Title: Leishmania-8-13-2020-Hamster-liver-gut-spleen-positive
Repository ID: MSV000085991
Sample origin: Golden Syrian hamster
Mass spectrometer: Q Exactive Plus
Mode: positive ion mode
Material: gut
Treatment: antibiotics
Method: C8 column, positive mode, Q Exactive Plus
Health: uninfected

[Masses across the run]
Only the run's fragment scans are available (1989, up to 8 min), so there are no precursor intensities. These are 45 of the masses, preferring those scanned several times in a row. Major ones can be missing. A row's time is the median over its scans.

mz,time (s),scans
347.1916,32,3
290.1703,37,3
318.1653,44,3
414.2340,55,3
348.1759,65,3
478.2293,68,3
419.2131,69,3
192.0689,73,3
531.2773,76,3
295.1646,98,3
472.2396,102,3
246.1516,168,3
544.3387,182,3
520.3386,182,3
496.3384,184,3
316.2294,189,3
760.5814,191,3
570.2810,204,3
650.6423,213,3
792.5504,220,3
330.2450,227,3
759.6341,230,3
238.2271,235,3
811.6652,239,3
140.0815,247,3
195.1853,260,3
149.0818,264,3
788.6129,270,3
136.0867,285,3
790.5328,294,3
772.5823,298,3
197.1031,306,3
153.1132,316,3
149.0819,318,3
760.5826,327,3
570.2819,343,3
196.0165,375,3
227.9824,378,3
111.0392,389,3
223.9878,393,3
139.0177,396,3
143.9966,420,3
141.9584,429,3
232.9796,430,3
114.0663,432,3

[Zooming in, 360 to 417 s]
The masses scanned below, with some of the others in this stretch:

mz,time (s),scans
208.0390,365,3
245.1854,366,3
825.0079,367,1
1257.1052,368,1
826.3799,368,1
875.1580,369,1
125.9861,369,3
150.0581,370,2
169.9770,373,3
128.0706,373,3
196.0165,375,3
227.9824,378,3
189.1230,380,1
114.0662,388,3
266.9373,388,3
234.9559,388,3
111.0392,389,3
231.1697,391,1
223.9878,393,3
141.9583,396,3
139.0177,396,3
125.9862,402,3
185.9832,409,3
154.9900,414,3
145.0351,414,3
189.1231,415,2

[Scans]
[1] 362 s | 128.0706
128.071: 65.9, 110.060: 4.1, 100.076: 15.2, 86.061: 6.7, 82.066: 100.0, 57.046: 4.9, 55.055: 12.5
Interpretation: Composition C6H10NO2+; not identified further. Confidence 1.00.
Peak assignments:
- 128.071 precursor
- 110.060 C6H8NO+ loss of H2O
- 100.076 C5H10NO+ loss of CO
- 86.061 C4H8NO+ loss of C2H2O
- 82.066 C5H8N+ loss of CH2O2
- 55.055 C4H7+ loss of C2H3NO2

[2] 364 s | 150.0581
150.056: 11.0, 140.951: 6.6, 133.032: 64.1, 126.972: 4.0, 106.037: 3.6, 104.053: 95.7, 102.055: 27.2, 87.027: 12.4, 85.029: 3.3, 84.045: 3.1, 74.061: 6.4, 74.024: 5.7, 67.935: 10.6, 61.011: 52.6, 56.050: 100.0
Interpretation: Putatively Methionine (C5H11NO2S, [M+H]+): CSCCC(N)C(=O)O.
Peak assignments:
- 133.032 C5H9O2S+ loss of NH3
- 104.053 C4H10NS+ loss of CH2O2
- 102.055 C4H8NO2+ loss of CH4S
- 87.027 C4H7S+ loss of CH5NO2
- 85.029 C4H5O2+
- 84.045 C4H6NO+
- 74.061 C3H8NO+ loss of C2H4OS
- 74.024 C2H4NO2+ loss of C3H8S
- 61.011 C2H5S+ loss of C3H7NO2
- 56.050 C3H6N+ loss of C2H6O2S

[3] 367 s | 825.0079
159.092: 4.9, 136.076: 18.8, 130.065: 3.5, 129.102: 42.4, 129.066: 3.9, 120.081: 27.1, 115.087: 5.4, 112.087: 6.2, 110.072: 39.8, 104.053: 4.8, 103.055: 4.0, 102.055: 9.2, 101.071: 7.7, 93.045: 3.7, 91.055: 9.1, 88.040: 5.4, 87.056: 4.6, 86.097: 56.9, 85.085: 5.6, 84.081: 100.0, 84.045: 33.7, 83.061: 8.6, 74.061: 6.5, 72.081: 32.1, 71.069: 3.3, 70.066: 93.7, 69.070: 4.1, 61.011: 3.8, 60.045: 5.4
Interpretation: Low-mass fragments fit 120.081 C8H10N+, 115.087 C5H11N2O+, 110.072 C5H8N3+, 102.055 C4H8NO2+, 101.071 C4H9N2O+, 91.055 C7H7+, 88.040 C3H6NO2+, 86.097 C5H12N+, 84.081 C5H10N+, 84.045 C4H6NO+, 83.061 C4H7N2+, 74.061 C3H8NO+, 72.081 C4H10N+, 70.066 C4H8N+, 60.045 C2H6NO+. Often a marker: 120.081 (phenylalanine immonium), 110.072 (histidine immonium), 86.097 (leucine or isoleucine immonium); isomers are possible.

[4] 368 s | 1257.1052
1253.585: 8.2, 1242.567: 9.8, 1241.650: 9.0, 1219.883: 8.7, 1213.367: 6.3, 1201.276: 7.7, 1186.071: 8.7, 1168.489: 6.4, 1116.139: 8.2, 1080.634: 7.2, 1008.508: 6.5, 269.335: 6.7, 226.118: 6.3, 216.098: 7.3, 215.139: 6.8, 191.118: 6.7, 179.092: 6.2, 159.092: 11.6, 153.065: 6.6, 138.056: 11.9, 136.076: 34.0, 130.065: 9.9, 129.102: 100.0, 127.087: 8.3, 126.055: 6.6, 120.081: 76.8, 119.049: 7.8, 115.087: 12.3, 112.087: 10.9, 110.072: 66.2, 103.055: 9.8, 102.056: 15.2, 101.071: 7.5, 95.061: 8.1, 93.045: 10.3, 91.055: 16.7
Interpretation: Low-mass fragments fit 159.092 C10H11N2+, 138.056 C7H8NO2+, 130.065 C9H8N+, 120.081 C8H10N+, 115.087 C5H11N2O+, 110.072 C5H8N3+, 103.055 C8H7+, 102.056 C4H8NO2+, 101.071 C4H9N2O+, 95.061 C5H7N2+, 93.045 C5H5N2+, 91.055 C7H7+. Often a marker: 120.081 (phenylalanine immonium), 110.072 (histidine immonium), 91.055 (benzyl or tropylium); isomers are possible.

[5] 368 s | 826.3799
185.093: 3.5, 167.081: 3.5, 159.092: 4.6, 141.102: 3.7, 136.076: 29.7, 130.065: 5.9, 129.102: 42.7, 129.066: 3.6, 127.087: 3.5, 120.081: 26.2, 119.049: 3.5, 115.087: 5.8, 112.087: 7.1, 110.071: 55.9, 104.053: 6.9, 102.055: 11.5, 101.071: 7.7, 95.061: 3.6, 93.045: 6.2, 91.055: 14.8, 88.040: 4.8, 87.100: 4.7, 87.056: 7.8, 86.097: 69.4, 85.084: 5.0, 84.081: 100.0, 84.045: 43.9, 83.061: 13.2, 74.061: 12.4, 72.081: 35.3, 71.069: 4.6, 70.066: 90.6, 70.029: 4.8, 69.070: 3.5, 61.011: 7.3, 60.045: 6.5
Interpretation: Low-mass fragments fit 130.065 C9H8N+, 120.081 C8H10N+, 115.087 C5H11N2O+, 112.087 C5H10N3+, 110.071 C5H8N3+, 102.055 C4H8NO2+, 101.071 C4H9N2O+, 93.045 C5H5N2+, 91.055 C7H7+, 87.056 C3H7N2O+, 86.097 C5H12N+, 84.081 C5H10N+, 84.045 C4H6NO+, 83.061 C4H7N2+, 74.061 C3H8NO+, 72.081 C4H10N+, 70.066 C4H8N+, 60.045 C2H6NO+. Often a marker: 120.081 (phenylalanine immonium), 110.071 (histidine immonium), 86.097 (leucine or isoleucine immonium); isomers are possible.

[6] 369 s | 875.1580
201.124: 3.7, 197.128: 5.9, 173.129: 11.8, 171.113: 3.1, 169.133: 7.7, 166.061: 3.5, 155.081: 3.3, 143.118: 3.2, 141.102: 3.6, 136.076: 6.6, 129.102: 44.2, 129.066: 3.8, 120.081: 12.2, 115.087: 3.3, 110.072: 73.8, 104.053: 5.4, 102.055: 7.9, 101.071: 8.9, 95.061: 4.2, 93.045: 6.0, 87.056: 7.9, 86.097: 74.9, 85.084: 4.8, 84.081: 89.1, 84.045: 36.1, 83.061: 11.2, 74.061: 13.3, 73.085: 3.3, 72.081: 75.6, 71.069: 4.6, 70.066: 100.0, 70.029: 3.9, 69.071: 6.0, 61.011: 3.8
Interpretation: Low-mass fragments fit 120.081 C8H10N+, 110.072 C5H8N3+, 102.055 C4H8NO2+, 101.071 C4H9N2O+, 93.045 C5H5N2+, 87.056 C3H7N2O+, 86.097 C5H12N+, 84.081 C5H10N+, 84.045 C4H6NO+, 83.061 C4H7N2+, 74.061 C3H8NO+, 72.081 C4H10N+, 70.066 C4H8N+, 69.071 C5H9+. Often a marker: 110.072 (histidine immonium), 86.097 (leucine or isoleucine immonium), 84.081 (lysine or pipecolate immonium); isomers are possible.

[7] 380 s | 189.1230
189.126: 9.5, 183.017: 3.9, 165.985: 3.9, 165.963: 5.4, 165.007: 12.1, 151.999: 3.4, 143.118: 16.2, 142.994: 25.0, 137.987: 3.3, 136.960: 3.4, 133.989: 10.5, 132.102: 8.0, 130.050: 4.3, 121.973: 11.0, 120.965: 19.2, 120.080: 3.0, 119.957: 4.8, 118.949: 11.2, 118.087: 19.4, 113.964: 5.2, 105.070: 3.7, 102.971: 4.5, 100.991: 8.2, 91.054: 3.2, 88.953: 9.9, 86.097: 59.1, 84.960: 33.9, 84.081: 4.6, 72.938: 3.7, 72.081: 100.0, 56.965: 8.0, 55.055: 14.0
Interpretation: Likely formula C8H16N2O3 ([M+H]+, ion C8H17N2O3+). Confidence 0.90. Likely class: Carboxylic acids and derivatives.
Peak assignments:
- 189.126 precursor
- 143.118 C7H15N2O+ loss of CH2O2
- 132.102 C6H14NO2+ loss of C2H3NO
- 130.050 C5H8NO3+ loss of C3H9N
- 118.087 C5H12NO2+ loss of C3H5NO
- 86.097 C5H12N+ loss of C3H5NO3
- 84.081 C5H10N+ loss of C3H7NO3
- 72.081 C4H10N+ loss of C4H7NO3
- 55.055 C4H7+ loss of C4H10N2O3
Structure candidates for C8H16N2O3 [M+H]+, most likely first:
- Ala-Val, CC(N)C(=O)NC(C(=O)O)C(C)C: 22%
- Gly-Ile, CCC(C)C(NC(=O)CN)C(=O)O: 6%
- not listed: 72%

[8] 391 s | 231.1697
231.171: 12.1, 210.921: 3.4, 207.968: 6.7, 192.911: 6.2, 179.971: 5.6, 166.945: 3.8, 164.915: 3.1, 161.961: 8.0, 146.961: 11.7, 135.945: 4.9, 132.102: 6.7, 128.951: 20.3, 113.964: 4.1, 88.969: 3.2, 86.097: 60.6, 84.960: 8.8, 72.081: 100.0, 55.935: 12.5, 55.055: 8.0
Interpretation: Best ion formula, uncertain: C11H23N2O3+. This spectrum alone may not be enough to confirm it. Confidence 0.55.
Peak assignments:
- 231.171 precursor
- 132.102 C6H14NO2+ loss of C5H9NO
- 86.097 C5H12N+ loss of C6H11NO3
- 72.081 C4H10N+ loss of C7H13NO3
- 55.055 C4H7+ loss of C7H16N2O3

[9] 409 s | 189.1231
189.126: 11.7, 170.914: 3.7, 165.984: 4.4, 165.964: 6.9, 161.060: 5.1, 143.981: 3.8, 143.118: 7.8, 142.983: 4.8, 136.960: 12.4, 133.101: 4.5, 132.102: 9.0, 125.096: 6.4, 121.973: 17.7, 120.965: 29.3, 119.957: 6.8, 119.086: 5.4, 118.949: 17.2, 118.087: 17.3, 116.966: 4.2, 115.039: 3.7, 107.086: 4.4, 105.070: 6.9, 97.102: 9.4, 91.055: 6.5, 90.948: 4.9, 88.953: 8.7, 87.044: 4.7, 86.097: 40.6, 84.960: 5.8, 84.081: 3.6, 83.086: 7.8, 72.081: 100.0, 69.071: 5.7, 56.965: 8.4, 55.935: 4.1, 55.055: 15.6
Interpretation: Likely formula C8H16N2O3 ([M+H]+, ion C8H17N2O3+). Confidence 0.94.
Peak assignments:
- 189.126 precursor
- 143.118 C7H15N2O+ loss of CH2O2
- 132.102 C6H14NO2+ loss of C2H3NO
- 118.087 C5H12NO2+ loss of C3H5NO
- 97.102 C7H13+ loss of CH4N2O3
- 91.055 C7H7+
- 87.044 C4H7O2+ loss of C4H10N2O
- 86.097 C5H12N+ loss of C3H5NO3
- 83.086 C6H11+ loss of C2H6N2O3
- 72.081 C4H10N+ loss of C4H7NO3
- 69.071 C5H9+ loss of C3H8N2O3
- 55.055 C4H7+ loss of C4H10N2O3

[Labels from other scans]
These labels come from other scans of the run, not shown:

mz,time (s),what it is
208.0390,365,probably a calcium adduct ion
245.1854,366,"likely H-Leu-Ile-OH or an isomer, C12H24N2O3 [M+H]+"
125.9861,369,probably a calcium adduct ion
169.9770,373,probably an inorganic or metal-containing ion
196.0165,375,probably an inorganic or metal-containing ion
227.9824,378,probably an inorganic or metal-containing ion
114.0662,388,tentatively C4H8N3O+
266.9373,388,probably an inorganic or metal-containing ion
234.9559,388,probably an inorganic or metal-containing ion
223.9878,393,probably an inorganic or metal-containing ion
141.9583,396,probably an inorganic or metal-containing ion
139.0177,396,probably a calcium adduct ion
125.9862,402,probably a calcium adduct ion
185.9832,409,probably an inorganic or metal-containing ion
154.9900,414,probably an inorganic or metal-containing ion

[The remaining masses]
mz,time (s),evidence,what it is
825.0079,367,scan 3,unlabelled
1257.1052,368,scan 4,unlabelled
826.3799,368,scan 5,unlabelled
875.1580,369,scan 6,unlabelled
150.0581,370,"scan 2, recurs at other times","putatively Methionine, C5H11NO2S [M+H]+ (perhaps background, or a peak's tail)"
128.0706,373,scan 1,C6H10NO2+
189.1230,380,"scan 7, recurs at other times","probably C8H16N2O3 [M+H]+ (perhaps background, or a peak's tail)"
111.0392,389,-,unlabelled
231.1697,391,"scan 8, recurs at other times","tentatively C11H23N2O3+ (perhaps background, or a peak's tail)"
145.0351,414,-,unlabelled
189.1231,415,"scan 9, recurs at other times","probably C8H16N2O3 [M+H]+ (perhaps background, or a peak's tail)"